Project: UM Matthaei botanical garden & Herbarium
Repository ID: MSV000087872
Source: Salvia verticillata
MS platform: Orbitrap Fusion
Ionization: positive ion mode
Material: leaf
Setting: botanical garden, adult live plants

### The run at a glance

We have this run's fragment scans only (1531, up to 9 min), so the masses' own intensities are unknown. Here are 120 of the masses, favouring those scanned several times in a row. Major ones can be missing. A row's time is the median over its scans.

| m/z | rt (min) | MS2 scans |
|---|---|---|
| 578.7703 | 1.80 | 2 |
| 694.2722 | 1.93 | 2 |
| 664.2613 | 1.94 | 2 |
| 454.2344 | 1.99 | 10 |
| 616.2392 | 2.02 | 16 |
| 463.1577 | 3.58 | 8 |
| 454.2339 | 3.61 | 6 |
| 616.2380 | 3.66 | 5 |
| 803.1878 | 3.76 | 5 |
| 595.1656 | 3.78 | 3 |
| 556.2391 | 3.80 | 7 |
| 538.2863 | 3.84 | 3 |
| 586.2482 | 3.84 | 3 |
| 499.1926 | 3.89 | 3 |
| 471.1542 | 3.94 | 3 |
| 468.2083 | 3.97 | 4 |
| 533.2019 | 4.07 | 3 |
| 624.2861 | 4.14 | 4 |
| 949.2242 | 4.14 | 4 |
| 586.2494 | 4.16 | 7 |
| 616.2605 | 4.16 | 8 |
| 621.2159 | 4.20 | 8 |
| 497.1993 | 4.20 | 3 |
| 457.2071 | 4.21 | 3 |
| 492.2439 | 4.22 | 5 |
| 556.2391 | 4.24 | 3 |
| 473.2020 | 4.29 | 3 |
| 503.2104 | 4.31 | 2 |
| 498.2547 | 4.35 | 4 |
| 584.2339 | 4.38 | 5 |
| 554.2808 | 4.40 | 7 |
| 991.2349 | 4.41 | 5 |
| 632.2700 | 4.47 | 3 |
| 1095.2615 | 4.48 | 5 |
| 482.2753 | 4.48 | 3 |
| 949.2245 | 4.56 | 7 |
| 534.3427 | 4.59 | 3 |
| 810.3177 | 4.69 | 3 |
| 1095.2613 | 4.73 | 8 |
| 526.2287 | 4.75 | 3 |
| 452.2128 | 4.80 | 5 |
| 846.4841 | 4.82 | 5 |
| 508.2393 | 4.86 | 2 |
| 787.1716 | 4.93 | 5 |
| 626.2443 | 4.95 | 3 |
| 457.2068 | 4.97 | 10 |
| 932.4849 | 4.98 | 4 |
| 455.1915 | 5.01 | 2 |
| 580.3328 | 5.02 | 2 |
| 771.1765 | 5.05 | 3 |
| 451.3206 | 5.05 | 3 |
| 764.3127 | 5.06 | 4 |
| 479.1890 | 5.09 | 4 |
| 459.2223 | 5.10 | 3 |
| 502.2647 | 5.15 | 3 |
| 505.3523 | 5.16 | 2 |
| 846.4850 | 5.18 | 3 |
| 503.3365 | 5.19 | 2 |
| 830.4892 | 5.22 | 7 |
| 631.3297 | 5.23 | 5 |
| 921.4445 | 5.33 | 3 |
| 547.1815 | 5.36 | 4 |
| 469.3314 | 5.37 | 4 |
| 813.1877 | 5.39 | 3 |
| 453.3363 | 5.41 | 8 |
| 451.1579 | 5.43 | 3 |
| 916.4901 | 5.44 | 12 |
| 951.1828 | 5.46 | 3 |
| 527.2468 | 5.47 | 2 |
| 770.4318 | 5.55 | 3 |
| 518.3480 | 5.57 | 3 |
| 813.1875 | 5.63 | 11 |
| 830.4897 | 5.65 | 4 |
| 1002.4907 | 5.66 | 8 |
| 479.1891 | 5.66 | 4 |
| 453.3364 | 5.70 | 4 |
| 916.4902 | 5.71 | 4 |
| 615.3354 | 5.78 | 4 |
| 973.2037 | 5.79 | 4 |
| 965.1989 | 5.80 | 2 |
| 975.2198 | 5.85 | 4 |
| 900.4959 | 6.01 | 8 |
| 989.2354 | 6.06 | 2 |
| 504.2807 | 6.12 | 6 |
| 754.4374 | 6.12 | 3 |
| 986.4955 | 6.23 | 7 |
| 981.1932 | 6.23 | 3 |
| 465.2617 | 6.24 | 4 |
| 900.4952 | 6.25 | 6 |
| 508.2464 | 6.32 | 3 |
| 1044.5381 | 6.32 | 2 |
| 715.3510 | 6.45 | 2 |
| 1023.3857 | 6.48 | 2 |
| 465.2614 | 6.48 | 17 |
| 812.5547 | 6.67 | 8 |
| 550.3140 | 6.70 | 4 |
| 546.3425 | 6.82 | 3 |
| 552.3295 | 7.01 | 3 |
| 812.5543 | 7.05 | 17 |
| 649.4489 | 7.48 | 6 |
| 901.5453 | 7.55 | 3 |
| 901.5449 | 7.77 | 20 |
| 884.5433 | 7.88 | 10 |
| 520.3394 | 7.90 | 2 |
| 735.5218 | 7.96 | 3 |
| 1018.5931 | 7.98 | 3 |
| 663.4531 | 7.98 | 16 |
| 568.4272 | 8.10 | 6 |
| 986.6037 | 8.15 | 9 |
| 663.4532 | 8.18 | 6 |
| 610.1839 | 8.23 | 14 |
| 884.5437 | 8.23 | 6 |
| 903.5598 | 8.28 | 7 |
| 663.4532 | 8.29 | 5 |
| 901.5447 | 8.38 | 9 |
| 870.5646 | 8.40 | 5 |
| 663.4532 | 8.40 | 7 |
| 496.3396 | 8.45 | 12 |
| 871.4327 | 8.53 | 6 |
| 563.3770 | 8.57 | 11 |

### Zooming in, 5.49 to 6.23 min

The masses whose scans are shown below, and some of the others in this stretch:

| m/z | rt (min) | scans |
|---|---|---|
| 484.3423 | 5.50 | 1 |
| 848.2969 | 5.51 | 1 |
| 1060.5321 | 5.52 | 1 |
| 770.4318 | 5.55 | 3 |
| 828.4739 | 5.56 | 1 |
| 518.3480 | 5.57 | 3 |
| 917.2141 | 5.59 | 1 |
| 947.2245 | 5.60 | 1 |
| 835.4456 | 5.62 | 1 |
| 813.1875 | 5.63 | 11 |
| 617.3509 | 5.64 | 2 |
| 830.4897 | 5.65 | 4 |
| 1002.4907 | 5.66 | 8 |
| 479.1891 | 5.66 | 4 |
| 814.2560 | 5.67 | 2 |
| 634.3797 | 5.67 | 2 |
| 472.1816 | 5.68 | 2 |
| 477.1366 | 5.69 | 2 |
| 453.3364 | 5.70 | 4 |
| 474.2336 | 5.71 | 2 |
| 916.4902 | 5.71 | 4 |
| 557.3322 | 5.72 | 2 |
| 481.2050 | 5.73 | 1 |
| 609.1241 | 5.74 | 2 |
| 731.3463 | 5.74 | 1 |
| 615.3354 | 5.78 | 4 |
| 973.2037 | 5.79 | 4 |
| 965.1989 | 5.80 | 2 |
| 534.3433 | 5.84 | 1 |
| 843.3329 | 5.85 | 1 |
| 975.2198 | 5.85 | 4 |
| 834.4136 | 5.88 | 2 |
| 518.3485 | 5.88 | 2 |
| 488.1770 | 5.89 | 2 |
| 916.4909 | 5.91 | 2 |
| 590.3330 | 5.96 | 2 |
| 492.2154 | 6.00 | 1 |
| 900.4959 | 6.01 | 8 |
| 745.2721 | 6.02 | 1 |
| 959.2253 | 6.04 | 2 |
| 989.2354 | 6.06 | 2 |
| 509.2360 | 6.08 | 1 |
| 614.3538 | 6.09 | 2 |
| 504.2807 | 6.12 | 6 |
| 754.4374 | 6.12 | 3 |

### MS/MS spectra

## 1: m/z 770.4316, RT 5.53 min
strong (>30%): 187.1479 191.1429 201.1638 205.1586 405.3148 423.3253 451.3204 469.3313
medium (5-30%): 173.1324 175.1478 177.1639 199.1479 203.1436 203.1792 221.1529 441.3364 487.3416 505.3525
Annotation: Ion C39H64NO14+, likely [M+NH4]+ of C39H60O14; structure open.
Peaks: 173.1324: C13H17+; 175.1478: C13H19+; 177.1639: C13H21+; 187.1479: C14H19+; 191.1429: C13H19O+; 199.1479: C15H19+; 201.1638: C15H21+; 203.1436: C14H19O+; 203.1792: C15H23+; 205.1586: C14H21O+; 221.1529: C14H21O2+; 405.3148: C29H41O+; 423.3253: C29H43O2+; 441.3364: C29H45O3+; 451.3204: C30H43O3+; 469.3313: C30H45O4+; 487.3416: C30H47O5+; 505.3525: C30H49O6+

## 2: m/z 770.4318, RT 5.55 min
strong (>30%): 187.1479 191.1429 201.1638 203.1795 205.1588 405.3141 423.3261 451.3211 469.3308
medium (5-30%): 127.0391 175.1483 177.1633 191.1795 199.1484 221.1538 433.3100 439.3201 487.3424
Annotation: Ion C39H64NO14+, likely [M+NH4]+ of C39H60O14; structure open.
Peaks: 127.0391: C6H7O3+; 175.1483: C13H19+; 177.1633: C13H21+; 187.1479: C14H19+; 191.1429: C13H19O+; 191.1795: C14H23+; 199.1484: C15H19+; 201.1638: C15H21+; 203.1795: C15H23+; 205.1588: C14H21O+; 221.1538: C14H21O2+; 405.3141: C29H41O+; 423.3261: C29H43O2+; 439.3201: C29H43O3+; 451.3211: C30H43O3+; 469.3308: C30H45O4+; 487.3424: C30H47O5+

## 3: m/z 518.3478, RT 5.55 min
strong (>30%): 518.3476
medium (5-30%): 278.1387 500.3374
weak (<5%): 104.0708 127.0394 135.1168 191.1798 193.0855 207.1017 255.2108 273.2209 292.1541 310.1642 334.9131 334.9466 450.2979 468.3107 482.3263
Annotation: Best ion formula, uncertain: C30H48NO6+.
Peaks: 104.0708: C4H10NO2+; 127.0394: C6H7O3+; 135.1168: C10H15+; 191.1798: C14H23+; 193.0855: C11H13O3+; 207.1017: C12H15O3+; 255.2108: C19H27+; 273.2209: C19H29O+; 278.1387: C15H20NO4+; 292.1541: C16H22NO4+; 310.1642: C16H24NO5+; 468.3107: C29H42NO4+; 482.3263: C30H44NO4+ loss of 2 H2O; 500.3374: C30H46NO5+ loss of H2O; 518.3476: precursor

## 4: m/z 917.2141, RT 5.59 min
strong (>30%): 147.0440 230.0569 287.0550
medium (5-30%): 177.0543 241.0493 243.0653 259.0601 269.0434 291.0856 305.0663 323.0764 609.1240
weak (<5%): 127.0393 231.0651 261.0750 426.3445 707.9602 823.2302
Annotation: Ion C45H41O21+, likely [M+H]+ of C45H40O21; structure open. Class: Flavonoids.
Peaks: 147.0440: C9H7O2+; 177.0543: C10H9O3+; 230.0569: C13H10O4+•; 241.0493: C14H9O4+; 243.0653: C14H11O4+; 259.0601: C14H11O5+; 261.0750: C14H13O5+; 269.0434: C15H9O5+; 287.0550: C15H11O6+; 291.0856: C15H15O6+; 305.0663: C15H13O7+; 323.0764: C15H15O8+; 609.1240: C30H25O14+

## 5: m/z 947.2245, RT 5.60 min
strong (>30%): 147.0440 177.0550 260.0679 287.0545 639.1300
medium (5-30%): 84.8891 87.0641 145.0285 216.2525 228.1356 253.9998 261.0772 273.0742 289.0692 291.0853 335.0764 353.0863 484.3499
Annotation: Ion C46H43O22+, likely [M+H]+ of C46H42O22; structure open. Class: Flavonoids.
Peaks: 145.0285: C9H5O2+; 147.0440: C9H7O2+; 177.0550: C10H9O3+; 260.0679: C14H12O5+•; 287.0545: C15H11O6+; 289.0692: C15H13O6+; 291.0853: C15H15O6+; 335.0764: C16H15O8+; 353.0863: C16H17O9+

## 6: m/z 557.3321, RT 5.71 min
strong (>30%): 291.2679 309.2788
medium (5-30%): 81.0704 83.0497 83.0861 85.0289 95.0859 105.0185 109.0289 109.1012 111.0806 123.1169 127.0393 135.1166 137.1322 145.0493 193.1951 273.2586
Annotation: The ion is C29H49O10+. Class: Prenol lipids.
Peaks: 81.0704: C6H9+; 83.0497: C5H7O+; 83.0861: C6H11+; 85.0289: C4H5O2+; 95.0859: C7H11+; 105.0185: C3H5O4+; 109.0289: C6H5O2+; 109.1012: C8H13+; 111.0806: C7H11O+; 123.1169: C9H15+; 127.0393: C6H7O3+; 135.1166: C10H15+; 137.1322: C10H17+; 145.0493: C6H9O4+; 193.1951: C14H25+; 273.2586: C20H33+; 291.2679: C20H35O+; 309.2788: C20H37O2+

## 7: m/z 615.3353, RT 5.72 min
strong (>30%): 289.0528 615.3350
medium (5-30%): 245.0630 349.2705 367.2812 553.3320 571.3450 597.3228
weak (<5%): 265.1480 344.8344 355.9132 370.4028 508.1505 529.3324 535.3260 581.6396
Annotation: Ion C29H52NaO12+, likely [M+Na]+ of C29H52O12; structure open.
Peaks: 245.0630: C8H14NaO7+; 289.0528: C9H14NaO9+; 349.2705: C20H38NaO3+; 367.2812: C20H40NaO4+; 529.3324: C26H50NaO9+ loss of C3H2O3; 535.3260: C28H48NaO8+ loss of CH4O4; 553.3320: C28H50NaO9+ loss of CH2O3; 571.3450: C28H52NaO10+ loss of CO2; 597.3228: C29H50NaO11+ loss of H2O; 615.3350: precursor

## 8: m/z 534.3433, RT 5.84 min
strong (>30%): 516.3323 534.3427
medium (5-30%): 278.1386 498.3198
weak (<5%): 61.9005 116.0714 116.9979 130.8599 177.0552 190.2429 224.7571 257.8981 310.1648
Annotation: The ion is C30H48NO7+.
Peaks: 116.0714: C5H10NO2+; 177.0552: C10H9O3+; 278.1386: C15H20NO4+; 310.1648: C16H24NO5+; 498.3198: C30H44NO5+ loss of 2 H2O; 516.3323: C30H46NO6+ loss of H2O; 534.3427: precursor

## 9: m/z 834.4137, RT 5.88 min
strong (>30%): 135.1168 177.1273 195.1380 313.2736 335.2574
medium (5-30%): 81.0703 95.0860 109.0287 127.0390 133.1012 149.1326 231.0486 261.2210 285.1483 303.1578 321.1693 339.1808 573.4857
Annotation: Best ion formula, uncertain: C39H64NO18+. A better scan would help confirm this.
Peaks: 81.0703: C6H9+; 95.0860: C7H11+; 109.0287: C6H5O2+; 127.0390: C6H7O3+; 133.1012: C10H13+; 135.1168: C10H15+; 149.1326: C11H17+; 177.1273: C12H17O+; 195.1380: C12H19O2+; 261.2210: C18H29O+; 285.1483: C18H21O3+; 303.1578: C18H23O4+; 313.2736: C19H37O3+; 321.1693: C18H25O5+; 335.2574: C21H35O3+; 339.1808: C18H27O6+

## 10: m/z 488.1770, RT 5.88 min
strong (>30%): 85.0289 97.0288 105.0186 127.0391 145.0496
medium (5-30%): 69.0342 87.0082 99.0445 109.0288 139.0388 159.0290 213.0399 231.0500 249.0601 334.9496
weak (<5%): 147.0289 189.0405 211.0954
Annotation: Ion C21H30NO12+, likely [M+NH4]+ of C21H26O12; structure open.
Peaks: 69.0342: C4H5O+; 85.0289: C4H5O2+; 87.0082: C3H3O3+; 97.0288: C5H5O2+; 99.0445: C5H7O2+; 105.0186: C3H5O4+; 109.0288: C6H5O2+; 127.0391: C6H7O3+; 139.0388: C7H7O3+; 145.0496: C6H9O4+; 159.0290: C6H7O5+; 211.0954: C11H15O4+; 213.0399: C9H9O6+; 231.0500: C9H11O7+; 249.0601: C9H13O8+

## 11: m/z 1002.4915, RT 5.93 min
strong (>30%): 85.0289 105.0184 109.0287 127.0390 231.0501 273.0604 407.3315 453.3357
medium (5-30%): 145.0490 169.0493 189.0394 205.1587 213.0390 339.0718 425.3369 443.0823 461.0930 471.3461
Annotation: Ion C48H76NO21+, likely [M+NH4]+ of C48H72O21; structure open.
Peaks: 85.0289: C4H5O2+; 105.0184: C3H5O4+; 109.0287: C6H5O2+; 127.0390: C6H7O3+; 145.0490: C6H9O4+; 169.0493: C8H9O4+; 189.0394: C7H9O6+; 205.1587: C14H21O+; 213.0390: C9H9O6+; 231.0501: C9H11O7+; 273.0604: C11H13O8+; 339.0718: C15H15O9+; 407.3315: C29H43O+; 443.0823: C18H19O13+; 453.3357: C30H45O3+; 461.0930: C18H21O14+; 471.3461: C30H47O4+

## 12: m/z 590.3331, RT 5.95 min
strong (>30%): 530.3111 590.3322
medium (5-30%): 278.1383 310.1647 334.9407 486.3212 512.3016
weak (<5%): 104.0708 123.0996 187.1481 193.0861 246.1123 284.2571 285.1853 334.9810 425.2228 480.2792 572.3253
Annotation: The ion is C32H48NO9+.
Peaks: 104.0708: C4H10NO2+; 187.1481: C14H19+; 193.0861: C11H13O3+; 246.1123: C14H16NO3+; 278.1383: C15H20NO4+; 284.2571: C17H34NO2+; 285.1853: C19H25O2+; 310.1647: C16H24NO5+; 486.3212: C29H44NO5+; 512.3016: C30H42NO6+ loss of C2H6O3; 530.3111: C30H44NO7+ loss of C2H4O2; 590.3322: precursor

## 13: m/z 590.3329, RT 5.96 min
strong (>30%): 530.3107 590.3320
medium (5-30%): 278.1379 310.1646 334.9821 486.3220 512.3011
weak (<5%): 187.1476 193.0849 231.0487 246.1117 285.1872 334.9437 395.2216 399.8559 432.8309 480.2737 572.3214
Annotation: The ion is C32H48NO9+.
Peaks: 187.1476: C14H19+; 231.0487: C9H11O7+; 246.1117: C14H16NO3+; 278.1379: C15H20NO4+; 310.1646: C16H24NO5+; 395.2216: C25H31O4+; 480.2737: C29H38NO5+; 486.3220: C29H44NO5+; 512.3011: C30H42NO6+ loss of C2H6O3; 530.3107: C30H44NO7+ loss of C2H4O2; 572.3214: C32H46NO8+ loss of H2O; 590.3320: precursor

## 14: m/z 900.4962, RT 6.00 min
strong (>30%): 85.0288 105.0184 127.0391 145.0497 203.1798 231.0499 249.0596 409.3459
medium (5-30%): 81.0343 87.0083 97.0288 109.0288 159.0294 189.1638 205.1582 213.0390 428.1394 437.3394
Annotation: Ion C45H74NO17+, likely [M+NH4]+ of C45H70O17; structure open.
Peaks: 81.0343: C5H5O+; 85.0288: C4H5O2+; 87.0083: C3H3O3+; 97.0288: C5H5O2+; 105.0184: C3H5O4+; 109.0288: C6H5O2+; 127.0391: C6H7O3+; 145.0497: C6H9O4+; 159.0294: C6H7O5+; 189.1638: C14H21+; 203.1798: C15H23+; 205.1582: C14H21O+; 213.0390: C9H9O6+; 231.0499: C9H11O7+; 249.0596: C9H13O8+; 409.3459: C29H45O+; 428.1394: C15H26NO13+; 437.3394: C30H45O2+

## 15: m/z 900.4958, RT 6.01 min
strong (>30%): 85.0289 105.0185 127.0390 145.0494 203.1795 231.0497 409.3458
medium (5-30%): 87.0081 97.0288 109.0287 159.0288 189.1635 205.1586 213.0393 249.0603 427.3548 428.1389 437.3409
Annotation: Ion C45H74NO17+, likely [M+NH4]+ of C45H70O17; structure open.
Peaks: 85.0289: C4H5O2+; 87.0081: C3H3O3+; 97.0288: C5H5O2+; 105.0185: C3H5O4+; 109.0287: C6H5O2+; 127.0390: C6H7O3+; 145.0494: C6H9O4+; 159.0288: C6H7O5+; 189.1635: C14H21+; 203.1795: C15H23+; 205.1586: C14H21O+; 213.0393: C9H9O6+; 231.0497: C9H11O7+; 249.0603: C9H13O8+; 409.3458: C29H45O+; 428.1389: C15H26NO13+; 437.3409: C30H45O2+

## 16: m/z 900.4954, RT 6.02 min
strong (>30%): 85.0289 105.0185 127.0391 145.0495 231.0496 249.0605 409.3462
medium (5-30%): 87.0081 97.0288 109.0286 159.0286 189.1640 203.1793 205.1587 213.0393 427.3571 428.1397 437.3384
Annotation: Ion C45H74NO17+, likely [M+NH4]+ of C45H70O17; structure open.
Peaks: 85.0289: C4H5O2+; 87.0081: C3H3O3+; 97.0288: C5H5O2+; 105.0185: C3H5O4+; 109.0286: C6H5O2+; 127.0391: C6H7O3+; 145.0495: C6H9O4+; 159.0286: C6H7O5+; 189.1640: C14H21+; 203.1793: C15H23+; 205.1587: C14H21O+; 213.0393: C9H9O6+; 231.0496: C9H11O7+; 249.0605: C9H13O8+; 409.3462: C29H45O+; 427.3571: C29H47O2+; 428.1397: C15H26NO13+

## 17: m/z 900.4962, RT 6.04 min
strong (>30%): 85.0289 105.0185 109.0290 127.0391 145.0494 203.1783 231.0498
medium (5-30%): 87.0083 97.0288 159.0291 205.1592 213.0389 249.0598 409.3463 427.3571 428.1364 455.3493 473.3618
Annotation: Ion C45H74NO17+, likely [M+NH4]+ of C45H70O17; structure open.
Peaks: 85.0289: C4H5O2+; 87.0083: C3H3O3+; 97.0288: C5H5O2+; 105.0185: C3H5O4+; 109.0290: C6H5O2+; 127.0391: C6H7O3+; 145.0494: C6H9O4+; 159.0291: C6H7O5+; 205.1592: C14H21O+; 213.0389: C9H9O6+; 231.0498: C9H11O7+; 249.0598: C9H13O8+; 409.3463: C29H45O+; 427.3571: C29H47O2+; 473.3618: C30H49O4+

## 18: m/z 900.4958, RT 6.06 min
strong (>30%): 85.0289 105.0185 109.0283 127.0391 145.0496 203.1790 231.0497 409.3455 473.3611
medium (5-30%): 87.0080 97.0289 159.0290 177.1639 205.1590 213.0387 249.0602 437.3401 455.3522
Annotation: Ion C45H74NO17+, likely [M+NH4]+ of C45H70O17; structure open.
Peaks: 85.0289: C4H5O2+; 87.0080: C3H3O3+; 97.0289: C5H5O2+; 105.0185: C3H5O4+; 109.0283: C6H5O2+; 127.0391: C6H7O3+; 145.0496: C6H9O4+; 159.0290: C6H7O5+; 177.1639: C13H21+; 203.1790: C15H23+; 205.1590: C14H21O+; 213.0387: C9H9O6+; 231.0497: C9H11O7+; 249.0602: C9H13O8+; 409.3455: C29H45O+; 437.3401: C30H45O2+; 455.3522: C30H47O3+; 473.3611: C30H49O4+

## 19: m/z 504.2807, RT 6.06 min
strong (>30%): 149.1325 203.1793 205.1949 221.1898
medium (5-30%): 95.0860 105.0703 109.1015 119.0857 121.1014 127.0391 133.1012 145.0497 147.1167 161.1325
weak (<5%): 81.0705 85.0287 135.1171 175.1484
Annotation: Ion C24H42NO10+, likely [M+NH4]+ of C24H38O10; structure open. Class: Prenol lipids.
Peaks: 81.0705: C6H9+; 85.0287: C4H5O2+; 95.0860: C7H11+; 105.0703: C8H9+; 109.1015: C8H13+; 119.0857: C9H11+; 121.1014: C9H13+; 127.0391: C6H7O3+; 133.1012: C10H13+; 135.1171: C10H15+; 145.0497: C6H9O4+; 147.1167: C11H15+; 149.1325: C11H17+; 161.1325: C12H17+; 203.1793: C15H23+; 205.1949: C15H25+; 221.1898: C15H25O+

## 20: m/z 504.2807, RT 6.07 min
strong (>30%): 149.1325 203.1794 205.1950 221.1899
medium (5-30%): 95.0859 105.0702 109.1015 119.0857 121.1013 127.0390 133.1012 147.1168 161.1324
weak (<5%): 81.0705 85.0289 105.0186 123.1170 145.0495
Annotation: Ion C24H42NO10+, likely [M+NH4]+ of C24H38O10; structure open. Class: Prenol lipids.
Peaks: 81.0705: C6H9+; 85.0289: C4H5O2+; 95.0859: C7H11+; 105.0702: C8H9+; 109.1015: C8H13+; 119.0857: C9H11+; 121.1013: C9H13+; 123.1170: C9H15+; 127.0390: C6H7O3+; 133.1012: C10H13+; 145.0495: C6H9O4+; 147.1168: C11H15+; 149.1325: C11H17+; 161.1324: C12H17+; 203.1794: C15H23+; 205.1950: C15H25+; 221.1899: C15H25O+

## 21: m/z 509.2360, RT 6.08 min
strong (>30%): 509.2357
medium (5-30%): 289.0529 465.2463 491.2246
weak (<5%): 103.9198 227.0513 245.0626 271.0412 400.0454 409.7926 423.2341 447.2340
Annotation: Appears at about the same time as scan 19, and the two masses fit one molecule, C24H38O10, as [M+NH4]+ there and [M+Na]+ here. The ion is then C24H38NaO10+.
Peaks: 245.0626: C8H14NaO7+; 271.0412: C9H12NaO8+; 289.0529: C9H14NaO9+; 423.2341: C21H36NaO7+ loss of C3H2O3; 447.2340: C23H36NaO7+ loss of CH2O3; 465.2463: C23H38NaO8+ loss of CO2; 491.2246: C24H36NaO9+ loss of H2O; 509.2357: precursor

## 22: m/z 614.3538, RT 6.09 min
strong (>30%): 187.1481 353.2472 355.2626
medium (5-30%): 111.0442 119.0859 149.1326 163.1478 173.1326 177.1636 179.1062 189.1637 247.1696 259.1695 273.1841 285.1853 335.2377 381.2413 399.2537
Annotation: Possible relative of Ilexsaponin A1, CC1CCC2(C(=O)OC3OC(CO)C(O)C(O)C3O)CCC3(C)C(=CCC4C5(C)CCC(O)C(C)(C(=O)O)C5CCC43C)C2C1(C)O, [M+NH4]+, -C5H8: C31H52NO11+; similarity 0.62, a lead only. Low-mass fragments fit 173.1326 C13H17+, 163.1478 C12H19+, 149.1326 C11H17+, 119.0859 C9H11+, 111.0442 C6H7O2+.

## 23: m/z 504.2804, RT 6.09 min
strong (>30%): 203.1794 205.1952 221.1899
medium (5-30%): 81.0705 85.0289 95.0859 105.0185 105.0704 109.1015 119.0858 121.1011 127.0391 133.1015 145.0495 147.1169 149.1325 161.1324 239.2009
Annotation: Ion C24H42NO10+, likely [M+NH4]+ of C24H38O10; structure open. Class: Prenol lipids.
Peaks: 81.0705: C6H9+; 85.0289: C4H5O2+; 95.0859: C7H11+; 105.0185: C3H5O4+; 105.0704: C8H9+; 109.1015: C8H13+; 119.0858: C9H11+; 121.1011: C9H13+; 127.0391: C6H7O3+; 133.1015: C10H13+; 145.0495: C6H9O4+; 147.1169: C11H15+; 149.1325: C11H17+; 161.1324: C12H17+; 203.1794: C15H23+; 205.1952: C15H25+; 221.1899: C15H25O+; 239.2009: C15H27O2+

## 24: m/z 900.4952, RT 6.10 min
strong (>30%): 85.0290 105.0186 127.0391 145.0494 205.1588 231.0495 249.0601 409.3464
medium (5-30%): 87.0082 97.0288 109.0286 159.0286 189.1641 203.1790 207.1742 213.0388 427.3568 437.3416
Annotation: Ion C45H74NO17+, likely [M+NH4]+ of C45H70O17; structure open.
Peaks: 85.0290: C4H5O2+; 87.0082: C3H3O3+; 97.0288: C5H5O2+; 105.0186: C3H5O4+; 109.0286: C6H5O2+; 127.0391: C6H7O3+; 145.0494: C6H9O4+; 159.0286: C6H7O5+; 189.1641: C14H21+; 203.1790: C15H23+; 205.1588: C14H21O+; 207.1742: C14H23O+; 213.0388: C9H9O6+; 231.0495: C9H11O7+; 249.0601: C9H13O8+; 409.3464: C29H45O+; 427.3568: C29H47O2+; 437.3416: C30H45O2+

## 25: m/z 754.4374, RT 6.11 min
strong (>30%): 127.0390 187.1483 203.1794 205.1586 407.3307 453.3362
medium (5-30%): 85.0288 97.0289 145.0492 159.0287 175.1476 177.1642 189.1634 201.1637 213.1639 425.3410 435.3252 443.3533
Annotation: Ion C39H64NO13+, likely [M+NH4]+ of C39H60O13; structure open. Class: Prenol lipids.
Peaks: 85.0288: C4H5O2+; 97.0289: C5H5O2+; 127.0390: C6H7O3+; 145.0492: C6H9O4+; 159.0287: C6H7O5+; 175.1476: C13H19+; 177.1642: C13H21+; 187.1483: C14H19+; 189.1634: C14H21+; 201.1637: C15H21+; 203.1794: C15H23+; 205.1586: C14H21O+; 213.1639: C16H21+; 407.3307: C29H43O+; 425.3410: C29H45O2+; 435.3252: C30H43O2+; 443.3533: C29H47O3+; 453.3362: C30H45O3+

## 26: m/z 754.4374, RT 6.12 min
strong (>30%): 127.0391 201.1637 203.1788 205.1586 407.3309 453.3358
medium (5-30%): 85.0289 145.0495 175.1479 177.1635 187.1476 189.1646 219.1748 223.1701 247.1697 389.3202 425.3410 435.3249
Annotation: Ion C39H64NO13+, likely [M+NH4]+ of C39H60O13; structure open. Class: Prenol lipids.
Peaks: 85.0289: C4H5O2+; 127.0391: C6H7O3+; 145.0495: C6H9O4+; 175.1479: C13H19+; 177.1635: C13H21+; 187.1476: C14H19+; 189.1646: C14H21+; 201.1637: C15H21+; 203.1788: C15H23+; 205.1586: C14H21O+; 219.1748: C15H23O+; 223.1701: C14H23O2+; 247.1697: C16H23O2+; 389.3202: C29H41+; 407.3309: C29H43O+; 425.3410: C29H45O2+; 435.3249: C30H43O2+; 453.3358: C30H45O3+

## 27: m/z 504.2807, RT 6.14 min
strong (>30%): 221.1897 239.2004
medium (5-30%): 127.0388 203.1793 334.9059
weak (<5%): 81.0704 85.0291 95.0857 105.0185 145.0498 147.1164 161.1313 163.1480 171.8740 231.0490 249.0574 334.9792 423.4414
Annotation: Ion C24H42NO10+, likely [M+NH4]+ of C24H38O10; structure open.
Peaks: 127.0388: C6H7O3+; 163.1480: C12H19+; 203.1793: C15H23+; 221.1897: C15H25O+; 239.2004: C15H27O2+

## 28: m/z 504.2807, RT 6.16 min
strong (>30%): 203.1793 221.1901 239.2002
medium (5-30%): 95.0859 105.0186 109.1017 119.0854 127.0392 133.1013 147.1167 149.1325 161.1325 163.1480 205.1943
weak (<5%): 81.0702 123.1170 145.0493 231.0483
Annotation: Ion C24H42NO10+, likely [M+NH4]+ of C24H38O10; structure open.
Peaks: 81.0702: C6H9+; 95.0859: C7H11+; 105.0186: C3H5O4+; 109.1017: C8H13+; 119.0854: C9H11+; 127.0392: C6H7O3+; 133.1013: C10H13+; 147.1167: C11H15+; 149.1325: C11H17+; 161.1325: C12H17+; 163.1480: C12H19+; 203.1793: C15H23+; 205.1943: C15H25+; 221.1901: C15H25O+; 239.2002: C15H27O2+

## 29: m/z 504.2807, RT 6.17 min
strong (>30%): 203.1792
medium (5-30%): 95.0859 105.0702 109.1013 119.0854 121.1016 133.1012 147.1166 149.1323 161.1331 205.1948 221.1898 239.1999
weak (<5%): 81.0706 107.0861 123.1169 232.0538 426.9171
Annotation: Ion C24H42NO10+, likely [M+NH4]+ of C24H38O10; structure open.
Peaks: 81.0706: C6H9+; 95.0859: C7H11+; 105.0702: C8H9+; 107.0861: C8H11+; 109.1013: C8H13+; 119.0854: C9H11+; 121.1016: C9H13+; 123.1169: C9H15+; 133.1012: C10H13+; 147.1166: C11H15+; 149.1323: C11H17+; 161.1331: C12H17+; 203.1792: C15H23+; 205.1948: C15H25+; 221.1898: C15H25O+; 239.1999: C15H27O2+

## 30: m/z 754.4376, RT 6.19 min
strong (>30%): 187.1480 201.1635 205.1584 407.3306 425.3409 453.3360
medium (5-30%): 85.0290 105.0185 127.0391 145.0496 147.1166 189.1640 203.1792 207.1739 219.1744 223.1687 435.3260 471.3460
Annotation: Ion C39H64NO13+, likely [M+NH4]+ of C39H60O13; structure open. Class: Prenol lipids.
Peaks: 85.0290: C4H5O2+; 105.0185: C3H5O4+; 127.0391: C6H7O3+; 145.0496: C6H9O4+; 147.1166: C11H15+; 187.1480: C14H19+; 189.1640: C14H21+; 201.1635: C15H21+; 203.1792: C15H23+; 205.1584: C14H21O+; 207.1739: C14H23O+; 219.1744: C15H23O+; 223.1687: C14H23O2+; 407.3306: C29H43O+; 425.3409: C29H45O2+; 435.3260: C30H43O2+; 453.3360: C30H45O3+; 471.3460: C30H47O4+

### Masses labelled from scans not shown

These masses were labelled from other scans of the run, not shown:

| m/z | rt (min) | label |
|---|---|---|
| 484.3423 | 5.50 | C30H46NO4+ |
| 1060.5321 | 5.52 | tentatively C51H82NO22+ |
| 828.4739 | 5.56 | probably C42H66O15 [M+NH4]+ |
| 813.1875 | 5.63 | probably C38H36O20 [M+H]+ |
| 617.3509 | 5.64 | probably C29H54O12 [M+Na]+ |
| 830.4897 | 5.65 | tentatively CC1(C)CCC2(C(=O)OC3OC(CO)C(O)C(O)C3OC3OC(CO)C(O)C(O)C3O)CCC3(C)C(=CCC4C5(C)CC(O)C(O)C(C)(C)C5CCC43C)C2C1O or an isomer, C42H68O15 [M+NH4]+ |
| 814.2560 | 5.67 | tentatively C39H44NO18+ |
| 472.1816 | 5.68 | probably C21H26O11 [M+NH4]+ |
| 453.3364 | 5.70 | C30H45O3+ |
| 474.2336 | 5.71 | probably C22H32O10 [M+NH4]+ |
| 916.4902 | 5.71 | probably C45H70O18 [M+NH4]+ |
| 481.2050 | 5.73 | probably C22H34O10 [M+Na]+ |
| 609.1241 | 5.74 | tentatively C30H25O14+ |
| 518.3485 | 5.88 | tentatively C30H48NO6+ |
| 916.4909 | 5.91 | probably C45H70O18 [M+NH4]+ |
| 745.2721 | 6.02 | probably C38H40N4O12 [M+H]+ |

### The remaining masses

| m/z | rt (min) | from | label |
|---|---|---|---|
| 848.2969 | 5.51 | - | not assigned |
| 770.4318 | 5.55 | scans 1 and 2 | probably C39H60O14 [M+NH4]+ |
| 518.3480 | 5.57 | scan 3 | tentatively C30H48NO6+ |
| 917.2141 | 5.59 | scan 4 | probably C45H40O21 [M+H]+ |
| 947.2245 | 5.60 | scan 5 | probably C46H42O22 [M+H]+ |
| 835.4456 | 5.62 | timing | probably [M+Na]+ of the molecule that gives 830.4897 (C42H68O15) |
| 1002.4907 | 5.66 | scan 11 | probably C48H72O21 [M+NH4]+ |
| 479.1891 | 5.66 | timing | probably [M+Na]+ of the molecule that gives 474.2336 (C22H32O10) |
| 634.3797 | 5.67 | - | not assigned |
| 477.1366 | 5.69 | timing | probably [M+Na]+ of the molecule that gives 472.1816 (C21H26O11) |
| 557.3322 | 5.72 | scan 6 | C29H49O10+ |
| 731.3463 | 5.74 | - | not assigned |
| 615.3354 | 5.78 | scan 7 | probably C29H52O12 [M+Na]+ |
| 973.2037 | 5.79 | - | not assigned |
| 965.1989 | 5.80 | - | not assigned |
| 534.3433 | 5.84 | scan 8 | C30H48NO7+ |
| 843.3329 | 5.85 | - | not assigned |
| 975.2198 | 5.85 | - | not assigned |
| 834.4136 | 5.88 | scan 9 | tentatively C39H64NO18+ |
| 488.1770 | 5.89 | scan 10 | probably C21H26O12 [M+NH4]+ |
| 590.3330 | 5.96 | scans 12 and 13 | C32H48NO9+ |
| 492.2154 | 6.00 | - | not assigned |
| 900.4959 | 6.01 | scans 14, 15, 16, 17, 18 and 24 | probably C45H70O17 [M+NH4]+ |
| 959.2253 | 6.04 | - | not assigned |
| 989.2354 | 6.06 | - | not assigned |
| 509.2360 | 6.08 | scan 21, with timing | probably [M+Na]+ of the molecule that gives 504.2807 (C24H38O10) |
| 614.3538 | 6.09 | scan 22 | not assigned |
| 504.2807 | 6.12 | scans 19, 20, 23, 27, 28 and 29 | probably C24H38O10 [M+NH4]+ |
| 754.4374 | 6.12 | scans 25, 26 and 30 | probably C39H60O13 [M+NH4]+ |

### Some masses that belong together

- At 5.65 min, 2 masses probably come from one molecule, tentatively CC1(C)CCC2(C(=O)OC3OC(CO)C(O)C(O)C3OC3OC(CO)C(O)C(O)C3O)CCC3(C)C(=CCC4C5(C)CC(O)C(O)C(C)(C)C5CCC43C)C2C1O or an isomer (C42H68O15): 830.4897 [M+NH4]+ and 835.4456 [M+Na]+.
- At 5.68 min, 2 masses probably come from one molecule, C21H26O11: 472.1816 [M+NH4]+ and 477.1366 [M+Na]+.
- At 5.71 min, 2 masses probably come from one molecule, C22H32O10: 474.2336 [M+NH4]+ and 479.1891 [M+Na]+.
- At 6.12 min, 2 masses probably come from one molecule, C24H38O10: 504.2807 [M+NH4]+ and 509.2360 [M+Na]+.